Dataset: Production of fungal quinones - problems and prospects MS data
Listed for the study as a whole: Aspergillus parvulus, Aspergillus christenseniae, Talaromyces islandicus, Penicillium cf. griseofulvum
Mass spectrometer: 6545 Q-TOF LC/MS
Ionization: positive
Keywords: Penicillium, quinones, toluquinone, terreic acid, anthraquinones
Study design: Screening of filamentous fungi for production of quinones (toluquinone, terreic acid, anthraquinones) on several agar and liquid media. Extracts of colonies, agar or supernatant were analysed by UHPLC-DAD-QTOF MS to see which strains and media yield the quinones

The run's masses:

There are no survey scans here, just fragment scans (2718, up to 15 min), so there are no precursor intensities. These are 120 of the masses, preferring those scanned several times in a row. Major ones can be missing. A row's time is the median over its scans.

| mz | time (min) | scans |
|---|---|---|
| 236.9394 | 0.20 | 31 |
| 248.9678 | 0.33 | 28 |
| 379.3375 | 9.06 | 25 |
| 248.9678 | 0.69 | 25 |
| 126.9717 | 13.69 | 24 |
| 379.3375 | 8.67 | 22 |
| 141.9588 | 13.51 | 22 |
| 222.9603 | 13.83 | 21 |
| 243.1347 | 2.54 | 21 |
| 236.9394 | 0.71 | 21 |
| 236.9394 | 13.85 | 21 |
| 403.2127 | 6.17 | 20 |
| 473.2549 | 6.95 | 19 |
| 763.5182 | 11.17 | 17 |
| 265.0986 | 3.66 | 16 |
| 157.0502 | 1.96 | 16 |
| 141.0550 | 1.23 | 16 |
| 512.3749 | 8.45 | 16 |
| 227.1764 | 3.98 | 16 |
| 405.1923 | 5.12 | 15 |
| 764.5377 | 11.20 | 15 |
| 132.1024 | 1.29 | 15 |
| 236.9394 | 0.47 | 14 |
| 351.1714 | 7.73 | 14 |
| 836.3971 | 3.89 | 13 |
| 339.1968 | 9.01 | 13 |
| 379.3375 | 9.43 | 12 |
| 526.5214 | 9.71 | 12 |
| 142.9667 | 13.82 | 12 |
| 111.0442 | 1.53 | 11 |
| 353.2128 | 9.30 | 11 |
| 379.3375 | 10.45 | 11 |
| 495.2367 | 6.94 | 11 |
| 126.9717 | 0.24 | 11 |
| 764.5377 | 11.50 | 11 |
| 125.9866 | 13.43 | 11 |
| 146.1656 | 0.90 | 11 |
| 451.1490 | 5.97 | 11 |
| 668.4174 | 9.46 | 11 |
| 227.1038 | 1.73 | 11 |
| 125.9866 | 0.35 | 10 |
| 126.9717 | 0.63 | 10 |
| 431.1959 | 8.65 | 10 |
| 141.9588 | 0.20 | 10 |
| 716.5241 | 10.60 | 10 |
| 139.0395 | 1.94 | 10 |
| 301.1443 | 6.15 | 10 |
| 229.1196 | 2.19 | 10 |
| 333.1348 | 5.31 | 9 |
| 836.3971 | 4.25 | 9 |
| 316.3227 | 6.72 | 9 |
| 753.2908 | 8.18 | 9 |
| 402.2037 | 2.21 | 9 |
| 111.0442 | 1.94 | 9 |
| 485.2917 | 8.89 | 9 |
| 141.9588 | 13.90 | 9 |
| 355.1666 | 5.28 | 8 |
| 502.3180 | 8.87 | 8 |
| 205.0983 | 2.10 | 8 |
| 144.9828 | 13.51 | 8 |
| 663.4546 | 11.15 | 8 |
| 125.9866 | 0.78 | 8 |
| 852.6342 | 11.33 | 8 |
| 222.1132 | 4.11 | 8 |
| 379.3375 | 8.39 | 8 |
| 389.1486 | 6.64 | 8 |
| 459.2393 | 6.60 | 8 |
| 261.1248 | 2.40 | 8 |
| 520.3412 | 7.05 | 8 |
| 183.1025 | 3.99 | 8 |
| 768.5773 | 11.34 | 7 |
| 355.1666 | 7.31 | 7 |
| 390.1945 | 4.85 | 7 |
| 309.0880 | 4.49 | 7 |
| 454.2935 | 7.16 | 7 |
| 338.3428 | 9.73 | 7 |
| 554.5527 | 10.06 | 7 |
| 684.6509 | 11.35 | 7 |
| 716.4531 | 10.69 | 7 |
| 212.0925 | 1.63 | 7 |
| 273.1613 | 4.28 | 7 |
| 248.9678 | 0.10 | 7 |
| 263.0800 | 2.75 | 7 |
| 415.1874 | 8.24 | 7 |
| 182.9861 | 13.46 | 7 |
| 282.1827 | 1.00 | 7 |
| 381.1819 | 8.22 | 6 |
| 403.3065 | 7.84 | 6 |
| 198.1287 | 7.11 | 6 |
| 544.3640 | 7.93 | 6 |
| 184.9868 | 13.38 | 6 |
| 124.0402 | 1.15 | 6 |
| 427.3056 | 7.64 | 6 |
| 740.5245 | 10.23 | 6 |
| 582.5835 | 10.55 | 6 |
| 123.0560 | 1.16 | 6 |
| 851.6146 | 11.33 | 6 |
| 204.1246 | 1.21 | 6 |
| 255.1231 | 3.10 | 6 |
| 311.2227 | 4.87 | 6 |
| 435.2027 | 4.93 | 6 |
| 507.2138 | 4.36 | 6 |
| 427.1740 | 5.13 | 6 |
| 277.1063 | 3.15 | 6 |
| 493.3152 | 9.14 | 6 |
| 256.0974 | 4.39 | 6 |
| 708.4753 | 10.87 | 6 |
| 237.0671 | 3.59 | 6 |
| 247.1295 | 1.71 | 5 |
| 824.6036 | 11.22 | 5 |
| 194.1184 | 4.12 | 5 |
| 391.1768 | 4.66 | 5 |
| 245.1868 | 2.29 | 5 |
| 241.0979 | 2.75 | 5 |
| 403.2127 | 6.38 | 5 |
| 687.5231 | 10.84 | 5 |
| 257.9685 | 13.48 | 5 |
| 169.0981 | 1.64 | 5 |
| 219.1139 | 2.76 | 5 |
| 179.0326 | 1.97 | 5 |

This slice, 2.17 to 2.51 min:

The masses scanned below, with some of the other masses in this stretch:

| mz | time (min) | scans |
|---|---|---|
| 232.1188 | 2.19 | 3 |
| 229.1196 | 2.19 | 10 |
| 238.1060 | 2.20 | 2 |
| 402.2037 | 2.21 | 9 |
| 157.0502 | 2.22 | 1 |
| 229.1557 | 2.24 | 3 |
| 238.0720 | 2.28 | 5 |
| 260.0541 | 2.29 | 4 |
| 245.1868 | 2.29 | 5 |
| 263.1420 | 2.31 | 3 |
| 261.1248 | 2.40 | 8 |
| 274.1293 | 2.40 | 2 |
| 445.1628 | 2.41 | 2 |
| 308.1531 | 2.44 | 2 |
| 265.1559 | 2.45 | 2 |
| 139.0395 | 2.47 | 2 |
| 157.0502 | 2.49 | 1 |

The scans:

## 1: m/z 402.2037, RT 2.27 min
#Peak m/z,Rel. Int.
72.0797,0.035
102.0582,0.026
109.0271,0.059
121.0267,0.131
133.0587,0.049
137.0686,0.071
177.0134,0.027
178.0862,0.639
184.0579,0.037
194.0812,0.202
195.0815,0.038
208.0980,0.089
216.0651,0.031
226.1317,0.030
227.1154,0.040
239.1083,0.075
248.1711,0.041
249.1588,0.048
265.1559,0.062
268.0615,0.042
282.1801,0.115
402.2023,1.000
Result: Best ion formula, uncertain: C21H28N3O5+. Likely class: Benzene and substituted derivatives.
Annotated peaks: 72.0797 = C4H10N+; 109.0271 = C6H5O2+; 121.0267 = C5H3N3O+•; 178.0862 = C10H12NO2+; 194.0812 = C10H12NO3+; 208.0980 = C14H12N2+•; 216.0651 = C12H10NO3+ (C9H18N2O2 lost); 226.1317 = C14H16N3+ (C7H12O5 lost); 227.1154 = C14H15N2O+ (C7H13NO4 lost); 249.1588 = C14H21N2O2+ (C7H7NO3 lost); 282.1801 = C14H24N3O3+ (C7H4O2 lost); 402.2023 = C21H28N3O5+ precursor

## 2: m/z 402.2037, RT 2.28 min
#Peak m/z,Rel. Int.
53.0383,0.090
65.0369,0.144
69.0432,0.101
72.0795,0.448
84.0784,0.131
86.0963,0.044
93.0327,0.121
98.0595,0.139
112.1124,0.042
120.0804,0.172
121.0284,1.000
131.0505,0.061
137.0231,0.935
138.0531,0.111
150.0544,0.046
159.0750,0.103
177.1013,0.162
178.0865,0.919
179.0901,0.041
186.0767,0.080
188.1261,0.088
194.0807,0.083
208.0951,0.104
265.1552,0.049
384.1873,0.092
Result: Best ion formula, uncertain: C21H28N3O5+.
Annotated peaks: 53.0383 = C4H5+; 72.0795 = C4H10N+; 86.0963 = C5H12N+; 93.0327 = C6H5O+; 98.0595 = C5H8NO+; 112.1124 = C7H14N+; 120.0804 = C8H10N+; 121.0284 = C7H5O2+; 137.0231 = C7H5O3+; 150.0544 = C8H8NO2+; 159.0750 = C6H11N2O3+; 177.1013 = C10H13N2O+; 178.0865 = C10H12NO2+; 186.0767 = C8H12NO4+; 188.1261 = C9H18NO3+; 194.0807 = C10H12NO3+; 208.0951 = C11H14NO3+ (C10H14N2O2 lost); 265.1552 = C14H21N2O3+ (C7H7NO2 lost)

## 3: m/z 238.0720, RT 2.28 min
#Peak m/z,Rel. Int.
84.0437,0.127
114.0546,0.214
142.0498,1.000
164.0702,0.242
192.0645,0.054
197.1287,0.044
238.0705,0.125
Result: Tentatively O=C(CN1C(=O)CCC1C(=O)O)c1ccco1 (C11H11NO5, [M+H]+). Likely class: Carboxylic acids and derivatives.
Candidates for C11H11NO5 [M+H]+, with the chance of each: 0.68 O=C(CN1C(=O)CCC1C(=O)O)c1ccco1; 0.32 not listed
Annotated peaks: 84.0437 = C4H6NO+ (C7H6O4 lost); 114.0546 = C5H8NO2+ (C6H4O3 lost); 142.0498 = C6H8NO3+ (C5H4O2 lost); 164.0702 = C9H10NO2+ (C2H2O3 lost); 192.0645 = C10H10NO3+ (CH2O2 lost); 238.0705 = C11H12NO5+ precursor

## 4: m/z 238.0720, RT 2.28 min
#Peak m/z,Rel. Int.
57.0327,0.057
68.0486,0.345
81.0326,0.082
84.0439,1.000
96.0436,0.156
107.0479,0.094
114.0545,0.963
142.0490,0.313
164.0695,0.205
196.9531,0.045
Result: Tentatively O=C(CN1C(=O)CCC1C(=O)O)c1ccco1 (C11H11NO5, [M+H]+).
Candidates for C11H11NO5 [M+H]+, with the chance of each: 0.53 O=C(CN1C(=O)CCC1C(=O)O)c1ccco1; 0.47 not listed
Annotated peaks: 57.0327 = C3H5O+ (C8H7NO4 lost); 68.0486 = C4H6N+ (C7H6O5 lost); 81.0326 = C5H5O+ (C6H7NO4 lost); 84.0439 = C4H6NO+ (C7H6O4 lost); 96.0436 = C5H6NO+ (C6H6O4 lost); 107.0479 = C7H7O+ (C4H5NO4 lost); 114.0545 = C5H8NO2+ (C6H4O3 lost); 142.0490 = C6H8NO3+ (C5H4O2 lost); 164.0695 = C9H10NO2+ (C2H2O3 lost)

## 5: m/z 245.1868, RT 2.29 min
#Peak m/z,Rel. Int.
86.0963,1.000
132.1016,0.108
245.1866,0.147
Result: Tentatively Leucylleucine, CC(C)CC(N)C(=O)NC(CC(C)C)C(=O)O or a related isomer (C12H24N2O3, [M+H]+). Likely class: Carboxylic acids and derivatives.
Annotated peaks: 86.0963 = C5H12N+ (C7H13NO3 lost); 132.1016 = C6H14NO2+ (C6H11NO lost); 245.1866 = C12H25N2O3+ precursor

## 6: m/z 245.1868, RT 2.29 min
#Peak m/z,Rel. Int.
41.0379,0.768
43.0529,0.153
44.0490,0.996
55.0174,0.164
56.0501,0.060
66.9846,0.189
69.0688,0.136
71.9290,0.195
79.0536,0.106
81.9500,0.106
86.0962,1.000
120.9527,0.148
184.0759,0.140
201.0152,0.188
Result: Tentatively Leucylleucine, CC(C)CC(N)C(=O)NC(CC(C)C)C(=O)O or a related isomer (C12H24N2O3, [M+H]+). Likely class: Carboxylic acids and derivatives.
Annotated peaks: 41.0379 = C3H5+; 43.0529 = C3H7+; 44.0490 = C2H6N+; 55.0174 = C3H3O+ (C9H22N2O2 lost); 56.0501 = C3H6N+ (C9H19NO3 lost); 69.0688 = C5H9+ (C7H16N2O3 lost); 79.0536 = C6H7+; 86.0962 = C5H12N+ (C7H13NO3 lost)

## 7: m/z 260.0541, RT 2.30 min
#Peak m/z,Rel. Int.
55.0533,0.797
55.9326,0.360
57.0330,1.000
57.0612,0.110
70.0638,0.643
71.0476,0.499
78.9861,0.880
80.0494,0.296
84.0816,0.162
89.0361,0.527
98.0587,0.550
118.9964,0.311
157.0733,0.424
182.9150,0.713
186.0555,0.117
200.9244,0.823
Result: Comes out with scan 3, and together they fit one molecule, C11H11NO5, as [M+H]+ there and [M+Na]+ here. Tentatively O=C(CN1C(=O)CCC1C(=O)O)c1ccco1 (C11H11NO5, [M+Na]+). Likely class: Carboxylic acids and derivatives. This ion alone may not settle the call.
Annotated peaks: 55.0533 = C4H7+; 57.0330 = C3H5O+; 70.0638 = C4H8N+ (C7H3NaO5 lost); 80.0494 = C5H6N+ (C6H5NaO5 lost); 98.0587 = C5H8NO+ (C6H3NaO4 lost); 118.9964 = C3H3O5+ (C8H8NNa lost); 186.0555 = C11H8NO2+

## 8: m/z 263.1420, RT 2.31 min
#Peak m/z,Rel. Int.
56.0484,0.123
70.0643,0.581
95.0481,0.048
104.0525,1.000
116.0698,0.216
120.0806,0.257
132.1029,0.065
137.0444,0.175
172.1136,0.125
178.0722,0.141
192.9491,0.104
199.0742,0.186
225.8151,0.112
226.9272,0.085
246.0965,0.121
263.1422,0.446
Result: C11H23N2O3S+; most likely C11H22N2O3S as [M+H]+. No structure assigned. This scan alone may not settle the call.
Candidates for C11H22N2O3S [M+H]+, with the chance of each: 0.34 methionylisoleucine, CCC(C)C(NC(=O)C(N)CCSC)C(=O)O; 0.66 not listed
Annotated peaks: 56.0484 = C3H6N+; 70.0643 = C4H8N+ (C7H15NO3S lost); 95.0481 = C6H7O+; 104.0525 = C4H10NS+ (C7H13NO3 lost); 116.0698 = C5H10NO2+ (C6H13NOS lost); 120.0806 = C8H10N+; 172.1136 = C9H18NS+ (C2H5NO3 lost); 263.1422 = C11H23N2O3S+ precursor

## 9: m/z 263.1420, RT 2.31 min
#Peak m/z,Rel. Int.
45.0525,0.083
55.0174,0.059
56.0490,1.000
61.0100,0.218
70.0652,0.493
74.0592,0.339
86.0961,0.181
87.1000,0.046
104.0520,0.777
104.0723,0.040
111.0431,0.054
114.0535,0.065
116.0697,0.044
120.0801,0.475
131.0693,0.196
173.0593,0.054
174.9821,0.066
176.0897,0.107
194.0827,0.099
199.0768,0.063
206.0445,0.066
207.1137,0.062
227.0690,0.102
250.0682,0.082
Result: C11H23N2O3S+; most likely C11H22N2O3S as [M+H]+. No structure assigned. This scan alone may not settle the call.
Candidates for C11H22N2O3S [M+H]+, with the chance of each: 0.30 methionylisoleucine, CCC(C)C(NC(=O)C(N)CCSC)C(=O)O; 0.70 not listed
Annotated peaks: 55.0174 = C3H3O+; 56.0490 = C3H6N+; 61.0100 = C2H5S+; 70.0652 = C4H8N+ (C7H15NO3S lost); 74.0592 = C3H8NO+ (C8H15NO2S lost); 86.0961 = C5H12N+ (C6H11NO3S lost); 104.0520 = C4H10NS+ (C7H13NO3 lost); 111.0431 = C6H7O2+; 114.0535 = C5H8NO2+ (C6H15NOS lost); 116.0697 = C5H10NO2+ (C6H13NOS lost); 120.0801 = C8H10N+; 131.0693 = C6H11O3+ (C5H12N2S lost); 194.0827 = C7H16NO3S+ (C4H7N lost); 199.0768 = C10H15O2S+

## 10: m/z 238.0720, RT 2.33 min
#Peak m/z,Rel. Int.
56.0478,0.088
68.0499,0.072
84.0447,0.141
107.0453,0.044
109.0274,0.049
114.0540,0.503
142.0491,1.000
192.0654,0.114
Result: Tentatively O=C(CN1C(=O)CCC1C(=O)O)c1ccco1 (C11H11NO5, [M+H]+). Likely class: Carboxylic acids and derivatives.
Candidates for C11H11NO5 [M+H]+, with the chance of each: 0.67 O=C(CN1C(=O)CCC1C(=O)O)c1ccco1; 0.33 not listed
Annotated peaks: 68.0499 = C4H6N+ (C7H6O5 lost); 84.0447 = C4H6NO+ (C7H6O4 lost); 109.0274 = C6H5O2+ (C5H7NO3 lost); 114.0540 = C5H8NO2+ (C6H4O3 lost); 142.0491 = C6H8NO3+ (C5H4O2 lost); 192.0654 = C10H10NO3+ (CH2O2 lost)

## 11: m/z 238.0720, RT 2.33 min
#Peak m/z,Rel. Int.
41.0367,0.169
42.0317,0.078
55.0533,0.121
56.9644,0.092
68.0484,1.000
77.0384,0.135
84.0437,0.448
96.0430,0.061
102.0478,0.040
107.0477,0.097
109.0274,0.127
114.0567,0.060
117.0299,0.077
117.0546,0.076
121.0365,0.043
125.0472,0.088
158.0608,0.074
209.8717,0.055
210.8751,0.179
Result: Best ion formula, uncertain: C11H12NO5+.
Annotated peaks: 55.0533 = C4H7+ (C7H5NO5 lost); 68.0484 = C4H6N+ (C7H6O5 lost); 77.0384 = C6H5+ (C5H7NO5 lost); 84.0437 = C4H6NO+ (C7H6O4 lost); 96.0430 = C5H6NO+ (C6H6O4 lost); 107.0477 = C7H7O+ (C4H5NO4 lost); 109.0274 = C6H5O2+ (C5H7NO3 lost); 117.0546 = C5H9O3+ (C6H3NO2 lost)

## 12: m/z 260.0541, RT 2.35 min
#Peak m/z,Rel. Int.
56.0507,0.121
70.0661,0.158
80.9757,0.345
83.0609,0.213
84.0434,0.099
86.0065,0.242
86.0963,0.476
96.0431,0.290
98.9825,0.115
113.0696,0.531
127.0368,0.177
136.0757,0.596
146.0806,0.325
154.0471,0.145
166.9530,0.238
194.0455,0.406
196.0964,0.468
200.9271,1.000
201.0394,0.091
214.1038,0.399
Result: Elutes with scan 3, and together they fit one molecule, C11H11NO5, as [M+H]+ there and [M+Na]+ here. Going by this scan only: Best ion formula, uncertain: C6H15NO8P+. This scan alone may not settle the call. Some main peaks are unassigned, so the spectrum may be mixed.

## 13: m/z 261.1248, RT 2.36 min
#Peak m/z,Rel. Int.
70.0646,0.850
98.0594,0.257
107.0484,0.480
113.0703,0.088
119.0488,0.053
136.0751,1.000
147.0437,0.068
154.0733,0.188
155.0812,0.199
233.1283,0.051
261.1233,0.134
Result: cyclo(tyrosyl-prolyl), C14H16N2O3, [M+H]+, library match (level 2). SMILES N12CCCC1C(O)=NC(Cc1ccc(O)cc1)C2=O. Class: Organic acids and derivatives / Carboxylic acids and derivatives.
Annotated peaks: 70.0646 = C4H8N+ pyrrolinium (proline/pyrrolidine immonium); 98.0594 = C5H8NO+ (C9H9NO2 lost); 107.0484 = C7H7O+ hydroxybenzyl; 113.0703 = C5H9N2O+ (C9H8O2 lost); 119.0488 = C8H7O+ (C6H10N2O2 lost); 136.0751 = C8H10NO+ tyrosine immonium; 147.0437 = C9H7O2+ (C5H10N2O lost); 154.0733 = C7H10N2O2+•; 155.0812 = C7H11N2O2+ (piece *C1N=C(O)C2CCCN2C1=O); 233.1283 = C13H17N2O2+ (CO lost); 261.1233 = C14H17N2O3+ precursor

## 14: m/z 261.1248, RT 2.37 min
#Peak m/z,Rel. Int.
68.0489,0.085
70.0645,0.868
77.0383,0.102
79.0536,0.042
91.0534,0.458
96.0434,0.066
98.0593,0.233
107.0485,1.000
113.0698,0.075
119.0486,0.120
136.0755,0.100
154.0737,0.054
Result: C14H16N2O3, [M+H]+: cyclo(tyrosyl-prolyl) or an isomer (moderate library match). O=C1C(Cc2ccc(O)cc2)N=C(O)C2CCCN12.
Annotated peaks: 70.0645 = C4H8N+ (C10H9NO3 lost); 79.0536 = C6H7+ (C8H10N2O3 lost); 91.0534 = C7H7+ (C7H10N2O3 lost); 98.0593 = C5H8NO+ (C9H9NO2 lost); 107.0485 = C7H7O+ (C7H10N2O2 lost); 113.0698 = C5H9N2O+ (C9H8O2 lost); 119.0486 = C8H7O+ (C6H10N2O2 lost); 136.0755 = C8H10NO+ (C6H7NO2 lost)

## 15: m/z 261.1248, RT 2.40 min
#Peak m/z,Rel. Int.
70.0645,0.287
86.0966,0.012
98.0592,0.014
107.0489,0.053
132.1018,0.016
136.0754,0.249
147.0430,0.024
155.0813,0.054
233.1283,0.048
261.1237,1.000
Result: [M+H]+ of cyclo(tyrosyl-prolyl) (C14H16N2O3); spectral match. O=C1C(Cc2ccc(O)cc2)N=C(O)C2CCCN12. (Carboxylic acids and derivatives).
Annotated peaks: 70.0645 = C4H8N+ pyrrolinium (proline/pyrrolidine immonium); 98.0592 = C5H8NO+ (C9H9NO2 lost); 107.0489 = C7H7O+ hydroxybenzyl; 136.0754 = C8H10NO+ tyrosine immonium; 147.0430 = C9H7O2+ (C5H10N2O lost); 155.0813 = C7H11N2O2+ (piece *C1N=C(O)C2CCCN2C1=O); 233.1283 = C13H17N2O2+ (CO lost); 261.1237 = C14H17N2O3+ precursor

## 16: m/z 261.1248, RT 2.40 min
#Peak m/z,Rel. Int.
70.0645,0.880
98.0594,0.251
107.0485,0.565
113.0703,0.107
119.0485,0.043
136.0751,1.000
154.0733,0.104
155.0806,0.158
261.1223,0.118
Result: Level 2: cyclo(tyrosyl-prolyl) | C14H16N2O3 | [M+H]+ | O=C1C(Cc2ccc(O)cc2)N=C(O)C2CCCN12 No standard was run, so an isomer is possible. Belongs to Organic acids and derivatives > Carboxylic acids and derivatives.
Annotated peaks: 70.0645 = C4H8N+ pyrrolinium (proline/pyrrolidine immonium); 98.0594 = C5H8NO+ (C9H9NO2 lost); 107.0485 = C7H7O+ hydroxybenzyl; 113.0703 = C5H9N2O+ (C9H8O2 lost); 119.0485 = C8H7O+ (C6H10N2O2 lost); 136.0751 = C8H10NO+ tyrosine immonium; 154.0733 = C7H10N2O2+•; 155.0806 = C7H11N2O2+ (piece *C1N=C(O)C2CCCN2C1=O); 261.1223 = C14H17N2O3+ precursor

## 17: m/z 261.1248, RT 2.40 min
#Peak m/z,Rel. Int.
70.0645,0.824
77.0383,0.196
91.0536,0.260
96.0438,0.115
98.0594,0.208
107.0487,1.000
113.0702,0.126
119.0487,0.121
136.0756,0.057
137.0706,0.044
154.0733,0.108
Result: Tentative: cyclo(tyrosyl-prolyl) (C14H16N2O3, [M+H]+), C1(=O)C(Cc2ccc(O)cc2)N=C(O)C2CCCN12, or a close isomer.
Annotated peaks: 70.0645 = C4H8N+ (C10H9NO3 lost); 91.0536 = C7H7+ (C7H10N2O3 lost); 98.0594 = C5H8NO+ (C9H9NO2 lost); 107.0487 = C7H7O+ (C7H10N2O2 lost); 113.0702 = C5H9N2O+ (C9H8O2 lost); 119.0487 = C8H7O+ (C6H10N2O2 lost); 136.0756 = C8H10NO+ (C6H7NO2 lost); 137.0706 = C7H9N2O+ (C7H8O2 lost); 154.0733 = C7H10N2O2+•

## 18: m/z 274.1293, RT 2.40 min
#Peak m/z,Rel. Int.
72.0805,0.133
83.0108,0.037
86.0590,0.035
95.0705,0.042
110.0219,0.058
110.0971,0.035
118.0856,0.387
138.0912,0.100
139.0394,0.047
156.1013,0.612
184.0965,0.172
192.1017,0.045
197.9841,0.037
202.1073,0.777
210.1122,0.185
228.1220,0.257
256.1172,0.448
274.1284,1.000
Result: C12H20NO6+; most likely C12H19NO6 as [M+H]+. No structure assigned. Likely class: Carboxylic acids and derivatives.
Annotated peaks: 72.0805 = C4H10N+; 86.0590 = C4H8NO+ (C8H12O5 lost); 110.0971 = C7H12N+ (C5H8O6 lost); 118.0856 = C5H12NO2+ (C7H8O4 lost); 138.0912 = C8H12NO+ (C4H8O5 lost); 139.0394 = C7H7O3+ (C5H13NO3 lost); 156.1013 = C8H14NO2+ (C4H6O4 lost); 184.0965 = C9H14NO3+ (C3H6O3 lost); 192.1017 = C11H14NO2+; 202.1073 = C9H16NO4+ (C3H4O2 lost); 210.1122 = C11H16NO3+ (CH2O2 + H2O lost); 228.1220 = C11H18NO4+ (CH2O2 lost); 256.1172 = C12H18NO5+ (H2O lost); 274.1284 = C12H20NO6+ precursor

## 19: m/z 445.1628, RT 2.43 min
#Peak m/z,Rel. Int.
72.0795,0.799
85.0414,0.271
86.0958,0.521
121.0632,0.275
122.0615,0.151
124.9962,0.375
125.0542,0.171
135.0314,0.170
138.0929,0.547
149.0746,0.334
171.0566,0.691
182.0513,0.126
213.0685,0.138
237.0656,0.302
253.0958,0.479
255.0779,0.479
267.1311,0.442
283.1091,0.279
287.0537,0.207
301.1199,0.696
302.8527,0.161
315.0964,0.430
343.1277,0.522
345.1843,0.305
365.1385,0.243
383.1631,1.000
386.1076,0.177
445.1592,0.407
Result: C17H30N2NaO8S+; most likely C17H30N2O8S as [M+Na]+. No structure assigned. This ion alone may not settle the call.
Annotated peaks: 72.0795 = C4H10N+; 86.0958 = C5H12N+; 121.0632 = C8H9O+; 124.9962 = C2H2N2NaO3+; 125.0542 = C2H9N2O4+; 135.0314 = C7H5NO2+•; 149.0746 = C5H13N2OS+; 171.0566 = C5H12N2NaOS+; 182.0513 = C8H10N2OS+•; 253.0958 = C10H18N2NaO2S+ (C7H12O6 lost); 315.0964 = C11H20N2NaO5S+ (C6H10O3 lost); 343.1277 = C13H24N2NaO5S+ (C4H6O3 lost); 386.1076 = C14H23N2NaO7S+•; 445.1592 = C17H30N2NaO8S+ precursor

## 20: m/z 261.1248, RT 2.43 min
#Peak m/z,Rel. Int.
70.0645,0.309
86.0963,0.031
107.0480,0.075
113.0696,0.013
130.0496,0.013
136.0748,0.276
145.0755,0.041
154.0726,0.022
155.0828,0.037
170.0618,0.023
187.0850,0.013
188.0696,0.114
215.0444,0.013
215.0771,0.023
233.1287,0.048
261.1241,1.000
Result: Tentative: cyclo(tyrosyl-prolyl) (C14H16N2O3, [M+H]+), O=C1C(Cc2ccc(O)cc2)N=C(O)C2CCCN12, or a close isomer.
Annotated peaks: 70.0645 = C4H8N+ (C10H9NO3 lost); 107.0480 = C7H7O+ (C7H10N2O2 lost); 113.0696 = C5H9N2O+ (C9H8O2 lost); 136.0748 = C8H10NO+ (C6H7NO2 lost); 233.1287 = C13H17N2O2+ (CO lost); 261.1241 = C14H17N2O3+ precursor

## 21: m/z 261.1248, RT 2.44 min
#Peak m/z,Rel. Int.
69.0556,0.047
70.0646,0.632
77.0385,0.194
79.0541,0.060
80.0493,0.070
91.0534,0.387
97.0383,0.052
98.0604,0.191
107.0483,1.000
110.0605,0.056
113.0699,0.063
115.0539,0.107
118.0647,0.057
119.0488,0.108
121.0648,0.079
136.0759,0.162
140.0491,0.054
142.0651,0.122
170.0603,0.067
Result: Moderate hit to cyclo(tyrosyl-prolyl), O=C1C(Cc2ccc(O)cc2)N=C(O)C2CCCN12; C14H16N2O3 as [M+H]+. The formula is firmer than the structure. Compound class: Carboxylic acids and derivatives.
Annotated peaks: 70.0646 = C4H8N+ (C10H9NO3 lost); 77.0385 = C6H5+ (C8H12N2O3 lost); 79.0541 = C6H7+ (C8H10N2O3 lost); 91.0534 = C7H7+ (C7H10N2O3 lost); 98.0604 = C5H8NO+ (C9H9NO2 lost); 107.0483 = C7H7O+ (C7H10N2O2 lost); 110.0605 = C6H8NO+ (C8H9NO2 lost); 113.0699 = C5H9N2O+ (C9H8O2 lost); 118.0647 = C8H8N+ (C6H9NO3 lost); 119.0488 = C8H7O+ (C6H10N2O2 lost); 121.0648 = C8H9O+ (C6H8N2O2 lost); 136.0759 = C8H10NO+ (C6H7NO2 lost)

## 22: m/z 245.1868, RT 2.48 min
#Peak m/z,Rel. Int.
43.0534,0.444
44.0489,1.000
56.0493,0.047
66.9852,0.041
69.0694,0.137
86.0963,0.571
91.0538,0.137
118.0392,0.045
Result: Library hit: Leucylleucine; C12H24N2O3; [M+H]+; CC(C)CC(N=C(O)C(N)CC(C)C)C(=O)O. Regioisomers cannot be ruled out by MS2. Compound class: Organic acids and derivatives / Carboxylic acids and derivatives.
Annotated peaks: 43.0534 = C3H7+; 44.0489 = C2H6N+; 69.0694 = C5H9+ (C7H16N2O3 lost); 86.0963 = C5H12N+ (C7H13NO3 lost)

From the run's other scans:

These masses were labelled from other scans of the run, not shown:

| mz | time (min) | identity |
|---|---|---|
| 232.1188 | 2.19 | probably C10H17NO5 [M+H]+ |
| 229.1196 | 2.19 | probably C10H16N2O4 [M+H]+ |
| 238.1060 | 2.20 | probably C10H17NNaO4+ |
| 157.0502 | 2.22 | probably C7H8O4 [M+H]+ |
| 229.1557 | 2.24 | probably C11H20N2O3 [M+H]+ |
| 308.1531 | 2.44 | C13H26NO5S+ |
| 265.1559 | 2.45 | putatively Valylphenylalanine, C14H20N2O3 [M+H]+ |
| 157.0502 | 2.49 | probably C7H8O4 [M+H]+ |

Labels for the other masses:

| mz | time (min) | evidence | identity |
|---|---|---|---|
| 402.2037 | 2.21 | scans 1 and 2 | tentatively C21H28N3O5+ |
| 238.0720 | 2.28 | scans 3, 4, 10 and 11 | tentatively O=C(CN1C(=O)CCC1C(=O)O)c1ccco1, C11H11NO5 [M+H]+ |
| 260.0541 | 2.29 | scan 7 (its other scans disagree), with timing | probably [M+Na]+ of the molecule that gives 238.0720 (tentatively O=C(CN1C(=O)CCC1C(=O)O)c1ccco1) |
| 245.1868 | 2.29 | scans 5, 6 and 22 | putatively Leucylleucine or an isomer, C12H24N2O3 [M+H]+ |
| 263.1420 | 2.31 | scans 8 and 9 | probably C11H22N2O3S [M+H]+ |
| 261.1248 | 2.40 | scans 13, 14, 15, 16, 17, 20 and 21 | putatively cyclo(tyrosyl-prolyl), C14H16N2O3 [M+H]+ |
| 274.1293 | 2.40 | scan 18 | probably C12H19NO6 [M+H]+ |
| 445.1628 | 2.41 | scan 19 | probably C17H30N2O8S [M+Na]+ |
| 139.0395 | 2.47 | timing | probably [M+H-H2O]+ of the molecule that gives 157.0502 (C7H8O4) |

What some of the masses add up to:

- At 2.28 min, 2 masses probably come from one molecule, tentatively O=C(CN1C(=O)CCC1C(=O)O)c1ccco1 (C11H11NO5): 238.0720 [M+H]+ and 260.0541 [M+Na]+.
- At 2.49 min, 2 masses probably come from one molecule, C7H8O4: 157.0502 [M+H]+ and 139.0395 [M+H-H2O]+.